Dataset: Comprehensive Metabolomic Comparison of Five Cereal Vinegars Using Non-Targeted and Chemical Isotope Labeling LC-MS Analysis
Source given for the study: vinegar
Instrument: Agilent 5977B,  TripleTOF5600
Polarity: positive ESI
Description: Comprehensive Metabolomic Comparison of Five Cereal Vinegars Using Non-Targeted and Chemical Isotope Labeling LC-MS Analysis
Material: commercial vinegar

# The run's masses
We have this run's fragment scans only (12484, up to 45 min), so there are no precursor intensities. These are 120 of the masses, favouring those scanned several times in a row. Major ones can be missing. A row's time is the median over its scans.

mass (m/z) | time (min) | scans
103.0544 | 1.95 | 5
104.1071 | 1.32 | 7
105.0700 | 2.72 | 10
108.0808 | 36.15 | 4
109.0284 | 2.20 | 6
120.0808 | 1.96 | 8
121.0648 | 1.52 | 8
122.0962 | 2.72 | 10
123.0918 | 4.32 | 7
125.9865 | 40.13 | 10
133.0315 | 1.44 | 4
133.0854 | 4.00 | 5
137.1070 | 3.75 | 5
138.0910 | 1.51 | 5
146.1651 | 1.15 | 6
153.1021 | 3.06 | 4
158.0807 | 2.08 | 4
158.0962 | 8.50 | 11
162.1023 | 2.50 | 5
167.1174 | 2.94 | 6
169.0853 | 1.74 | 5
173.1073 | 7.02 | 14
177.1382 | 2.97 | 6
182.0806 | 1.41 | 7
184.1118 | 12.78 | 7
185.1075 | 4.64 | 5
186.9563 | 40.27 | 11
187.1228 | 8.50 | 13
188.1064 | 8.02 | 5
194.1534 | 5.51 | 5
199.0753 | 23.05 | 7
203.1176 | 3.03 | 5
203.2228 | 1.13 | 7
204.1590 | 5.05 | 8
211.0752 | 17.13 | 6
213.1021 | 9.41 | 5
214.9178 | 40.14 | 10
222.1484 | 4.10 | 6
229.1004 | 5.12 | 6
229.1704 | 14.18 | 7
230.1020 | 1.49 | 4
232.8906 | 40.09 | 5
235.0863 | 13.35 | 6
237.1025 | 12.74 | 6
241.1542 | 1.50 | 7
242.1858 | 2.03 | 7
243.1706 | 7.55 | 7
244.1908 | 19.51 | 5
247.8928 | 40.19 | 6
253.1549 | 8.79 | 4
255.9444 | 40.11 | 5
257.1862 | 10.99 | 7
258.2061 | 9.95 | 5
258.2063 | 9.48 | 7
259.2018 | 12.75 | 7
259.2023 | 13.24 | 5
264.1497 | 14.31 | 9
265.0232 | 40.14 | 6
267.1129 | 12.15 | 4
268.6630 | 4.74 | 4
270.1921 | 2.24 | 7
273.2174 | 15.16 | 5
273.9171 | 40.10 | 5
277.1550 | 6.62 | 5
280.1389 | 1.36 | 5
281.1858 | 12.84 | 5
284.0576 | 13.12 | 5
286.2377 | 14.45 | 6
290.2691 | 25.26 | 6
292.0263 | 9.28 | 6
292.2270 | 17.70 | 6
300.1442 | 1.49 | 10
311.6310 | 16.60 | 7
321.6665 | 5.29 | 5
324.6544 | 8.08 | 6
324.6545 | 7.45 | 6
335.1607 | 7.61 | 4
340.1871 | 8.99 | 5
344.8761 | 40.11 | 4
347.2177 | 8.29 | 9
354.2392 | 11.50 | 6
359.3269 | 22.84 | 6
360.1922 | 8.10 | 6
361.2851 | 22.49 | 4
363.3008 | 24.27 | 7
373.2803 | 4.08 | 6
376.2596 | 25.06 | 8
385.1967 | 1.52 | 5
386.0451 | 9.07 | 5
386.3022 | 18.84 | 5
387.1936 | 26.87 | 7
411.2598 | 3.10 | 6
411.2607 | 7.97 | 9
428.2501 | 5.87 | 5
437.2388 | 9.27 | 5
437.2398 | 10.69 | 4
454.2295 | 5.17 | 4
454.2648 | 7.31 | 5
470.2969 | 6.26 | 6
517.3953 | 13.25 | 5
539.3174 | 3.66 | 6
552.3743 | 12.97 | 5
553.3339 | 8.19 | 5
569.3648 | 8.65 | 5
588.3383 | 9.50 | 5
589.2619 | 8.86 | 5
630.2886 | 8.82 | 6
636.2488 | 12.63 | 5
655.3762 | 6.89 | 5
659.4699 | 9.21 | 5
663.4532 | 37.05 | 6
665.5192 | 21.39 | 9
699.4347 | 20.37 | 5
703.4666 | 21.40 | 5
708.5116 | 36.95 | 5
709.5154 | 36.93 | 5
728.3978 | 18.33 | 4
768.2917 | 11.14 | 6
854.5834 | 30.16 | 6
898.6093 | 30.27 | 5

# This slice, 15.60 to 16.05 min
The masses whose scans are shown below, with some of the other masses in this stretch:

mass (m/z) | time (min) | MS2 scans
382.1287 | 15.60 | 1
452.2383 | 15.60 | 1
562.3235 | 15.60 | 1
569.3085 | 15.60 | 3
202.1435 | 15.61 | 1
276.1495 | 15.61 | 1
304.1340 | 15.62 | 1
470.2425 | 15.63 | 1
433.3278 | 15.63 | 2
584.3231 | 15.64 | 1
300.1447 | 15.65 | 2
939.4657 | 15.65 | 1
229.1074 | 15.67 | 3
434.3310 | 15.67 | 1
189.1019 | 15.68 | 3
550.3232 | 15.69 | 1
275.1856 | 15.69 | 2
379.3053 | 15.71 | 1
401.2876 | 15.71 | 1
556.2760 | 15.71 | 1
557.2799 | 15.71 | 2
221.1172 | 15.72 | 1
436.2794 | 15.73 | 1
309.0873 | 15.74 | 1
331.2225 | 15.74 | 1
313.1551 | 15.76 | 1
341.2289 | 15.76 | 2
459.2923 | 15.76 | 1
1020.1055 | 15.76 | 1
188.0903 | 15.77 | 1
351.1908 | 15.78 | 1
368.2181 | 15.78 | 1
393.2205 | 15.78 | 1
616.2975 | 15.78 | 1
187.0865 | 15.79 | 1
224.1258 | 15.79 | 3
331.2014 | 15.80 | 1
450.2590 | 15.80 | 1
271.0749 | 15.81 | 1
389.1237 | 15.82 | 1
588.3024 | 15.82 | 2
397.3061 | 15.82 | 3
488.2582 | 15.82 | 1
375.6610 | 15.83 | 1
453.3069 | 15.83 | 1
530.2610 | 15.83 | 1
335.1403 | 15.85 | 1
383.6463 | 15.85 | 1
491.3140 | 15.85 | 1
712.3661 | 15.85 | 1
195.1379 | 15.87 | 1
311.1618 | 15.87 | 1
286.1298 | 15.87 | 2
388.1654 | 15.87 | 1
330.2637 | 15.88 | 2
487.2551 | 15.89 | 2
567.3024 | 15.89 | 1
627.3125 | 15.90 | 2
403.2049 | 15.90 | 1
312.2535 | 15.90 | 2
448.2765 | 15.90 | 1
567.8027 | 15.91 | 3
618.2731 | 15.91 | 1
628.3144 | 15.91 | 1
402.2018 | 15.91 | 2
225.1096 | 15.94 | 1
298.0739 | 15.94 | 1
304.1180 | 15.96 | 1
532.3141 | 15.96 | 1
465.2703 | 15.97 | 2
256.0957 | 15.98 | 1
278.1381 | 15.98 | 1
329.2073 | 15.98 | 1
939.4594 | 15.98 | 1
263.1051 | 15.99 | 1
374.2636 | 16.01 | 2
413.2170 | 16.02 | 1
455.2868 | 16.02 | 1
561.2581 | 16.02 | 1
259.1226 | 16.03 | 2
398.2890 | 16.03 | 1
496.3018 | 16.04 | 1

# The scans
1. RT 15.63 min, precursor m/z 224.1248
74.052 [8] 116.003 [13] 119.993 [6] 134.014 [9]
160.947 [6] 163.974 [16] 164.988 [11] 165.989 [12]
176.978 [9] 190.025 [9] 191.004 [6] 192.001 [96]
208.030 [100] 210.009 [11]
Composition C10H19NNaO3+; not identified further. This ion alone may not settle the call. Much of the strong signal is not assigned to this ion.

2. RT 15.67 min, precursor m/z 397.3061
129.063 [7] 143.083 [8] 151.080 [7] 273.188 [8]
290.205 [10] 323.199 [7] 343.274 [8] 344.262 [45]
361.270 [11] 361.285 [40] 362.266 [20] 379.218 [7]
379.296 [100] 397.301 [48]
Precursor loses H2O to 379.296, 2 H2O to 361.285. Ion C22H41N2O4+, likely [M+H]+ of C22H40N2O4; structure open. This scan alone may not settle the call. Estimated probability 0.70.

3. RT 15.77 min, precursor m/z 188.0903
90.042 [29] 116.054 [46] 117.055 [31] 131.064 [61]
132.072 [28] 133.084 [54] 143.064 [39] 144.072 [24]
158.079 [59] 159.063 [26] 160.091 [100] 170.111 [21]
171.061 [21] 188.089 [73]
Precursor loses CH2O to 158.079. Ion formula probably C11H11N2O+. The selected precursor is its M+1 isotope peak.

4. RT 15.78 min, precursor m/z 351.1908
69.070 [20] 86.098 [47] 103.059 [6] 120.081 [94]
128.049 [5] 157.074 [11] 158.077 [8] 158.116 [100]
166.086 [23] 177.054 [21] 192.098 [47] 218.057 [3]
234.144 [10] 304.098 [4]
Assigned ions: 177.054 C10H9O3+, 166.086 C9H12NO2+, 158.116 C8H16NO2+, 120.081 C8H10N+. Ion C18H27N2O5+, likely [M+H]+ of C18H26N2O5; structure open. Estimated probability 0.96.
Candidates for C18H26N2O5 [M+H]+, with the chance of each:
  0.15 CCC(C)C(NC(=O)C(C)O)C(=O)NC(Cc1ccccc1)C(=O)O (in silico)
  0.03 CC(C)CC(NC(=O)C(C)O)C(=O)NC(Cc1ccccc1)C(=O)O (in silico)
  0.82 not listed

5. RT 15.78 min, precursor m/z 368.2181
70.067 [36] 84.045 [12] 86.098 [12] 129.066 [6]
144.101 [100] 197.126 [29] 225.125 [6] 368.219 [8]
Composition C18H30N3O5+; not identified further. This ion alone may not settle the call. Estimated probability 0.95.

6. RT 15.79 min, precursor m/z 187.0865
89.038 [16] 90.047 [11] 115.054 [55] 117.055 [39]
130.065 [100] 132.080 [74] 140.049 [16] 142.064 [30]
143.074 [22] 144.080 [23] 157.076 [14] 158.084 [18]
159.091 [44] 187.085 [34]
Fragment formulas: 159.091 C10H11N2+, 132.080 C9H10N+, 130.065 C9H8N+, 115.054 C9H7+. Ion C11H11N2O+, likely [M+H]+ of C11H10N2O; structure open. Estimated probability 0.98.

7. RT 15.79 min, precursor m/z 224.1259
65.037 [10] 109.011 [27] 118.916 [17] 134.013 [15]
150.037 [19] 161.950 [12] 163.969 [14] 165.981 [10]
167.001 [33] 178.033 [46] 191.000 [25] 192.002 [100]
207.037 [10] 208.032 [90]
Composition C10H19NNaO3+; not identified further. This ion alone may not settle the call. Much of the strong signal is not assigned to this ion.

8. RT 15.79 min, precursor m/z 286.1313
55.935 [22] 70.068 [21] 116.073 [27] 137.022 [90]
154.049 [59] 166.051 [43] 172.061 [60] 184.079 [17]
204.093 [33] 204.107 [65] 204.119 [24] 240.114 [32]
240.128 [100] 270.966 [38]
No formula scored well. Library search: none.

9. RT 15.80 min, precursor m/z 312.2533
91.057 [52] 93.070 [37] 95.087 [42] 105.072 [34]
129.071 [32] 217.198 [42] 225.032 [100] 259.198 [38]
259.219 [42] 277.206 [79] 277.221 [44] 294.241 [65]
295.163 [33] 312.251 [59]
Fragments with one fitting formula: 93.070 C7H9+. No formula scored well. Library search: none.

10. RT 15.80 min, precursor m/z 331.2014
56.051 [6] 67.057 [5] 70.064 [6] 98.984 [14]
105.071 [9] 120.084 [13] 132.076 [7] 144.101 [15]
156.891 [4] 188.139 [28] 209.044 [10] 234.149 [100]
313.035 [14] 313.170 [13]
Fragments with one fitting formula: 105.071 C8H9+, 70.064 C4H8N+. No formula scored well. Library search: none.

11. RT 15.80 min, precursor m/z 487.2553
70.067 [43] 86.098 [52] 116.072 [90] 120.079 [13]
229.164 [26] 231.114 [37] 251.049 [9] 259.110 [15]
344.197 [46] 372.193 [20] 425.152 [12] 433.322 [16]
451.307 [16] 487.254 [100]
Peaks explained: 344.197 C19H26N3O3+, 231.114 C13H15N2O2+, 116.072 C5H10NO2+. Ion formula probably C25H35N4O6+. Estimated probability 0.69.
Candidates for C25H34N4O6 [M+H]+, with the chance of each:
  0.11 CCC(C)C(NC(=O)C(Cc1ccccc1)NC(=O)C1CCC(=O)N1)C(=O)N1CCCC1C(=O)O (in silico)
  0.89 not listed

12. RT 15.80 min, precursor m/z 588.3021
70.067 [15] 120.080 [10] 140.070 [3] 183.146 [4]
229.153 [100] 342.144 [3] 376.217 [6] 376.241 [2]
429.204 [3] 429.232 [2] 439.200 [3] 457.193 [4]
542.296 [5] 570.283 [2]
Peaks explained: 542.296 C28H40N5O6+, 376.217 C15H30N5O6+, 120.080 C8H10N+. Ion C29H42N5O8+, likely [M+H]+ of C29H41N5O8; structure open. Estimated probability 0.95.

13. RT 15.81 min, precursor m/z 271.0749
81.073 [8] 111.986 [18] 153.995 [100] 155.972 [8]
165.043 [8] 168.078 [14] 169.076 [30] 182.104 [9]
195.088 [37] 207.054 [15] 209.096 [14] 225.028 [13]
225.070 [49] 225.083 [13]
Precursor loses CH2O2 to 225.070. Ranked ion formulas (unconfirmed): C11H15N2O4S+ 0.73. Top candidate: [M+H]+ of C11H14N2O4S. Under C11H15N2O4S+: fragment formulas: 225.070 C10H13N2O2S+, 169.076 C11H9N2+, 153.995 C6H4NO2S+, 111.986 C4H2NOS+. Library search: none.

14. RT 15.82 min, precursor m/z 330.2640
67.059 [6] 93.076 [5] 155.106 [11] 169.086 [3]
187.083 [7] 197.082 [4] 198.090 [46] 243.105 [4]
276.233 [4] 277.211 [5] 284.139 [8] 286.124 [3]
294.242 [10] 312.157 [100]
Precursor loses 2 H2O to 294.242. Assigned ions: 294.242 C18H32NO2+, 276.233 C18H30NO+, 155.106 C9H15O2+. Ion formula probably C18H36NO4+. Much of the strong signal is not assigned to this ion.

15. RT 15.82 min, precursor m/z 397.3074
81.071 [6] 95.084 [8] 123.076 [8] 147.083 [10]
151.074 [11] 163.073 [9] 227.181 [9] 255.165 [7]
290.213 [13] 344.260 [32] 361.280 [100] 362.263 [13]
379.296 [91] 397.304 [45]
Precursor loses H2O to 379.296. Ion formula probably C22H41N2O4+. This scan alone may not settle the call.

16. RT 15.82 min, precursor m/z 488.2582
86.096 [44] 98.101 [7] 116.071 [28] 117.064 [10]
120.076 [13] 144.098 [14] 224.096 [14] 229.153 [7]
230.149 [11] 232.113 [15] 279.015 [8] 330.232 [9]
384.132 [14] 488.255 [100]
Fragments with one fitting formula: 116.071 C5H10NO2+, 86.096 C5H12N+. Possible markers: 86.096 (leucine or isoleucine immonium). No formula scored well. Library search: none.

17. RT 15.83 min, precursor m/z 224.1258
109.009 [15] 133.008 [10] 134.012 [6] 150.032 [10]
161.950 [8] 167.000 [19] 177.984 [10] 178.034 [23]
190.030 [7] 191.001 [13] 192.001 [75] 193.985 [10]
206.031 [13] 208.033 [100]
Composition C10H19NNaO3+; not identified further. This ion alone may not settle the call. Much of the strong signal is not assigned to this ion.

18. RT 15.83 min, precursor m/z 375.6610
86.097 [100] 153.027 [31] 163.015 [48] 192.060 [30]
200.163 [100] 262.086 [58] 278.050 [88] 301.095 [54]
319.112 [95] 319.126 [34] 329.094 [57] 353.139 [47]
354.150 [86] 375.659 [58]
Fragments with one fitting formula: 86.097 C5H12N+. Possible markers: 86.097 (leucine or isoleucine immonium). No formula scored well. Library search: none.

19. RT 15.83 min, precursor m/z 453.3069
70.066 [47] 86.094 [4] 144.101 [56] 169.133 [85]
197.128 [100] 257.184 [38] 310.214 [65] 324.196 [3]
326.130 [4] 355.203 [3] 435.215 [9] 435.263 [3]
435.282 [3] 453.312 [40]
Fragment formulas: 197.128 C10H17N2O2+, 169.133 C9H17N2O+, 70.066 C4H8N+. Ion C23H41N4O5+, likely [M+H]+ of C23H40N4O5; structure open. Estimated probability 0.81.

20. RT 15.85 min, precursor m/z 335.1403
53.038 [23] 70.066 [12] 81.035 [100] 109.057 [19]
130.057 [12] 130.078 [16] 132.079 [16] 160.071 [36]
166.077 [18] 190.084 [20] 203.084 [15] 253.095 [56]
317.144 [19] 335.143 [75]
Fragments with one fitting formula: 70.066 C4H8N+, 53.038 C4H5+. No formula scored well. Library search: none.

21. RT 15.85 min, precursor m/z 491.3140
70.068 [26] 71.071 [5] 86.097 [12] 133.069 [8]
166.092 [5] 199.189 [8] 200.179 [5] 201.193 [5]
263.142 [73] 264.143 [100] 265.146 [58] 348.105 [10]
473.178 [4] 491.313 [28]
Fragments with one fitting formula: 86.097 C5H12N+. Ranked ion formulas (unconfirmed): C24H47N2O6S+ 0.15. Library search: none.

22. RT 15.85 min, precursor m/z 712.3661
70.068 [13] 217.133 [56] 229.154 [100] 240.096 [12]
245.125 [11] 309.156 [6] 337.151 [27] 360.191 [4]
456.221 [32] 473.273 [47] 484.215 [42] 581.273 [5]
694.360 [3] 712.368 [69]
Fragments: 484.215 C19H30N7O8+, 245.125 C9H17N4O4+, 229.154 C11H21N2O3+, 217.133 C13H17N2O+. Ion C35H50N7O9+, likely [M+H]+ of C35H49N7O9; structure open. Estimated probability 0.97.

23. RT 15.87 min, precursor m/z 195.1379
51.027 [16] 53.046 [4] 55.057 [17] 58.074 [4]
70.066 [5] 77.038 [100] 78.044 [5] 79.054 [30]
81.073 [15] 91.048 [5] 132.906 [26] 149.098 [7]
Ion C12H19O2+, likely [M+H]+ of C12H18O2; structure open. Estimated probability 0.93.
Candidates for C12H18O2 [M+H]+, with the chance of each:
  0.04 6-phenoxyhexan-1-ol, OCCCCCCOc1ccccc1
  0.03 4-hydroxypropofol, CC(C)c1cc(O)cc(C(C)C)c1O
  0.03 1,4-bis(ethoxymethyl)benzene, CCOCc1ccc(COCC)cc1
  0.90 not listed

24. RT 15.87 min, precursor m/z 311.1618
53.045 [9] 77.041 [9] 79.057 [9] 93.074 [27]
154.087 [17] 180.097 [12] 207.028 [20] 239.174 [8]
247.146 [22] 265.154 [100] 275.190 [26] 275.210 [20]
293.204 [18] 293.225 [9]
Precursor loses CH2O2 + H2O to 247.146. Ion formula probably C20H23O3+. This spectrum alone may not be enough to confirm it.

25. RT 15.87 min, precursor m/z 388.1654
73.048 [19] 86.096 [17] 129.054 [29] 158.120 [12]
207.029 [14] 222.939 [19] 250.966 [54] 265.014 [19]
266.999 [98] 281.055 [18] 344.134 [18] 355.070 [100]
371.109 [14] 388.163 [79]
Fragments with one fitting formula: 86.096 C5H12N+. Possible markers: 86.096 (leucine or isoleucine immonium). No formula scored well. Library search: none.

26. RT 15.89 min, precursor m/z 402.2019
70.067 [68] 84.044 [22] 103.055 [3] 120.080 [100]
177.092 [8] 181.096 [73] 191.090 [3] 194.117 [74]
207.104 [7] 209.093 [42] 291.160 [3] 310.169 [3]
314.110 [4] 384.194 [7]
Assigned ions: 384.194 C21H26N3O4+, 209.093 C10H13N2O3+, 194.117 C11H16NO2+, 177.092 C11H13O2+, 120.080 C8H10N+, 84.044 C4H6NO+. Ion C21H28N3O5+, likely [M+H]+ of C21H27N3O5; structure open. Estimated probability 0.87.
Candidates for C21H27N3O5 [M+H]+, with the chance of each:
  0.11 CCOC(=O)C(Cc1ccccc1)NC(=O)C1CCCN1C(=O)C1CCC(=O)N1 (in silico)
  0.89 not listed

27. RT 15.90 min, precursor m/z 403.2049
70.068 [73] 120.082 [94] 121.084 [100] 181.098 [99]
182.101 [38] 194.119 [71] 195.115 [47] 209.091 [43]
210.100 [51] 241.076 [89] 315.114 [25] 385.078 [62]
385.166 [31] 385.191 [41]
Ion C21H28N3O5+, likely [M+H]+ of C21H27N3O5; structure open. The selected precursor is its M+1 isotope peak. Estimated probability 0.78.

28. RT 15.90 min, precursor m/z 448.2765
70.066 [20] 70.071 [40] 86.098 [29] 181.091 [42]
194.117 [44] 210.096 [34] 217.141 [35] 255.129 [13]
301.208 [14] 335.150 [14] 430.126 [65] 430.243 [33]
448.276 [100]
Fragments with one fitting formula: 86.098 C5H12N+, 70.066 C4H8N+. Possible markers: 86.098 (leucine or isoleucine immonium), 70.066 (proline immonium). No formula scored well. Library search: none.

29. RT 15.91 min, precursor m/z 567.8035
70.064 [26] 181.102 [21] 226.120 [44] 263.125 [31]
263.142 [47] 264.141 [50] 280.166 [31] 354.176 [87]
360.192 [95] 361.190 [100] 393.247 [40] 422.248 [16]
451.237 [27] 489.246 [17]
Fragments with one fitting formula: 70.064 C4H8N+. Possible markers: 70.064 (proline immonium). No formula scored well. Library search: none.

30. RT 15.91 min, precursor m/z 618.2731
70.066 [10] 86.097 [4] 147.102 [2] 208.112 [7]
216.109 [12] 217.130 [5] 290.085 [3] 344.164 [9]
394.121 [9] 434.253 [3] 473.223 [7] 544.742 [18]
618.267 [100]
Fragments with one fitting formula: 86.097 C5H12N+, 70.066 C4H8N+. Possible markers: 86.097 (leucine or isoleucine immonium), 70.066 (proline immonium). No formula scored well. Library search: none.

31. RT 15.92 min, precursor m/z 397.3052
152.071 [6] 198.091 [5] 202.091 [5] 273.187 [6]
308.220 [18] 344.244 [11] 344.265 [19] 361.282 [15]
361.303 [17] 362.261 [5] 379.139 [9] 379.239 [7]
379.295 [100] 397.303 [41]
Precursor loses H2O to 379.295. Assigned ions: 379.295 C22H39N2O3+, 308.220 C18H30NO3+, 152.071 C8H10NO2+. Ion formula probably C22H41N2O4+. Estimated probability 0.68.

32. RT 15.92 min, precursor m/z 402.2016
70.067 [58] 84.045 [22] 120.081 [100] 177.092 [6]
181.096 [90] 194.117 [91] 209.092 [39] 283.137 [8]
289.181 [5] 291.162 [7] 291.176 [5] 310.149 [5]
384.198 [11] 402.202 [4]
Assigned ions: 289.181 C18H25O3+, 209.092 C10H13N2O3+, 194.117 C11H16NO2+, 177.092 C11H13O2+, 120.081 C8H10N+, 84.045 C4H6NO+. Ion C21H28N3O5+, likely [M+H]+ of C21H27N3O5; structure open. Estimated probability 0.87.
Candidates for C21H27N3O5 [M+H]+, with the chance of each:
  0.11 CCOC(=O)C(Cc1ccccc1)NC(=O)C1CCCN1C(=O)C1CCC(=O)N1 (in silico)
  0.89 not listed

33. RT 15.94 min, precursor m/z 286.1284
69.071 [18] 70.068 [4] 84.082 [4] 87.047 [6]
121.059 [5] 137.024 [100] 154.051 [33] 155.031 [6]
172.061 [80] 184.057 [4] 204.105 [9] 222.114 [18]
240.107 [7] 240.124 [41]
Peaks explained: 240.124 C12H18NO4+, 172.061 C7H10NO4+, 154.051 C7H8NO3+, 137.024 C7H5O3+. Ion C13H20NO6+, likely [M+H]+ of C13H19NO6; structure open. Estimated probability 0.93.

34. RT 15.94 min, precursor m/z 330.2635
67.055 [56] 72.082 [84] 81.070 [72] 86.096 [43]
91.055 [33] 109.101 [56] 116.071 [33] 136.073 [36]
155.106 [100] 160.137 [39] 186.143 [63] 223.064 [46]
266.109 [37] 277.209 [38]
Assigned ions: 155.106 C9H15O2+, 81.070 C6H9+, 67.055 C5H7+. Composition C18H36NO4+; not identified further.

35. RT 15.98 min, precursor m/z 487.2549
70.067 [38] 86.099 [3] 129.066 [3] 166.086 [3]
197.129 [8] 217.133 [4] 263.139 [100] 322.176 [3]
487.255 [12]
Assigned ions: 263.139 C14H19N2O3+, 217.133 C13H17N2O+, 197.129 C10H17N2O2+. Composition C25H35N4O6+; not identified further. Estimated probability 0.98.

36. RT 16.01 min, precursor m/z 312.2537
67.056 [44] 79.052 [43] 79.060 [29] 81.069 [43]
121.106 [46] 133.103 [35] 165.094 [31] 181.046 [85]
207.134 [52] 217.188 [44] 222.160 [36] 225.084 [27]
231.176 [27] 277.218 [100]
Precursor loses H2O + NH3 to 277.218. Fragment formulas: 277.218 C18H29O2+, 231.176 C16H23O+, 81.069 C6H9+. Ion formula probably C18H34NO3+. Much of the strong signal is not assigned to this ion.

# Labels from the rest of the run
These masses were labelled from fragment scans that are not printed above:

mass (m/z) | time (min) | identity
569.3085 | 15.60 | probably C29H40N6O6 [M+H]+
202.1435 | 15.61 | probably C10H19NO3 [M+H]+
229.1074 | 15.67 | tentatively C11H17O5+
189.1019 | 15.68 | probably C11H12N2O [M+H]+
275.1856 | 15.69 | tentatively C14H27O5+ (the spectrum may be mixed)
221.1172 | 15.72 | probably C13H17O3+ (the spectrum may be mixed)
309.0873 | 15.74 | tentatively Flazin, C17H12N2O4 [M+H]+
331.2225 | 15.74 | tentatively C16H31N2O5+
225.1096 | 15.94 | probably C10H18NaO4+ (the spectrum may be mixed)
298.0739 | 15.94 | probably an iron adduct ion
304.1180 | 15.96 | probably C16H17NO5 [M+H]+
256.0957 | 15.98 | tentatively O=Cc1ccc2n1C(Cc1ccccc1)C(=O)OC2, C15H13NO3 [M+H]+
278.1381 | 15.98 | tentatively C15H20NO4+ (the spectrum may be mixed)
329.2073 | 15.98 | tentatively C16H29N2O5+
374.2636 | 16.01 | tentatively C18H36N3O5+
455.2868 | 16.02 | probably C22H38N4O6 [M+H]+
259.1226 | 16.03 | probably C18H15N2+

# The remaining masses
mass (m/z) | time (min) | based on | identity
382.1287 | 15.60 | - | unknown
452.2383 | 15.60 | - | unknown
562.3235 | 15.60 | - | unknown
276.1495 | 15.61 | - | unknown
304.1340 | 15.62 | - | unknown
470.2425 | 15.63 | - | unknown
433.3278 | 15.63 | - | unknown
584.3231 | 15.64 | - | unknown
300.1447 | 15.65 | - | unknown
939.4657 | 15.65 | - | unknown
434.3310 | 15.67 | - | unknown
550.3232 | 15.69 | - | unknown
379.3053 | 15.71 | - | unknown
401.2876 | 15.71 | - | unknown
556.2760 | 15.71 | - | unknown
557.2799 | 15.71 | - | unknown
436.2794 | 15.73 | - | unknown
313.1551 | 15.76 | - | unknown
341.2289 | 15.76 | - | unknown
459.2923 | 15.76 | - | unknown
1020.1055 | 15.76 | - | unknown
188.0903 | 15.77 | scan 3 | perhaps an isotope peak of C11H11N2O+
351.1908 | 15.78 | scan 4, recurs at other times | probably C18H26N2O5 [M+H]+ (perhaps background, or a peak's tail)
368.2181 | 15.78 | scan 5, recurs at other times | probably C18H30N3O5+ (perhaps background, or a peak's tail)
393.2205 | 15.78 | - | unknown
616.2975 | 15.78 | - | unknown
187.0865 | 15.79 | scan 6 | probably C11H10N2O [M+H]+
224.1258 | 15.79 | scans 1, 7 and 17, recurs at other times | probably C10H19NNaO3+ (the spectrum may be mixed) (perhaps background, or a peak's tail)
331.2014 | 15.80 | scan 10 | unknown
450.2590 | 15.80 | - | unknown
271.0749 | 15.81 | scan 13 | unknown
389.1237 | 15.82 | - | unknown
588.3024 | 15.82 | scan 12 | probably C29H41N5O8 [M+H]+
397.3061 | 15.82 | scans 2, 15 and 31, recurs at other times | probably C22H40N2O4 [M+H]+ (perhaps background, or a peak's tail)
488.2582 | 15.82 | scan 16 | unknown
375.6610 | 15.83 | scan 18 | unknown
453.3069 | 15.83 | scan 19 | probably C23H40N4O5 [M+H]+
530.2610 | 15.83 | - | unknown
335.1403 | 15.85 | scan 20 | unknown
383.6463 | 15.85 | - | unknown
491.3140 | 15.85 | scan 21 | unknown
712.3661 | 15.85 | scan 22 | probably C35H49N7O9 [M+H]+
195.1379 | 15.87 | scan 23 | probably C12H18O2 [M+H]+
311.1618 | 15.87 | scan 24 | tentatively C20H23O3+
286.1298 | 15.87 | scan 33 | probably C13H19NO6 [M+H]+
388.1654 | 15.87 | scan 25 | unknown
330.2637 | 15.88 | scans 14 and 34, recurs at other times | tentatively C18H36NO4+ (the spectrum may be mixed) (perhaps background, or a peak's tail)
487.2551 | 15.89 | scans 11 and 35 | tentatively C25H35N4O6+
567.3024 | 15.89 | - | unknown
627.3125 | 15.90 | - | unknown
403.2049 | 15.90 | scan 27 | perhaps an isotope peak of C21H28N3O5+
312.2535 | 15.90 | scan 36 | tentatively C18H34NO3+ (the spectrum may be mixed)
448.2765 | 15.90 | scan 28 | unknown
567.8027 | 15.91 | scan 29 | unknown
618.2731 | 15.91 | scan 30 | unknown
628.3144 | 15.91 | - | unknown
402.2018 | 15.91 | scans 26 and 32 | probably C21H27N3O5 [M+H]+
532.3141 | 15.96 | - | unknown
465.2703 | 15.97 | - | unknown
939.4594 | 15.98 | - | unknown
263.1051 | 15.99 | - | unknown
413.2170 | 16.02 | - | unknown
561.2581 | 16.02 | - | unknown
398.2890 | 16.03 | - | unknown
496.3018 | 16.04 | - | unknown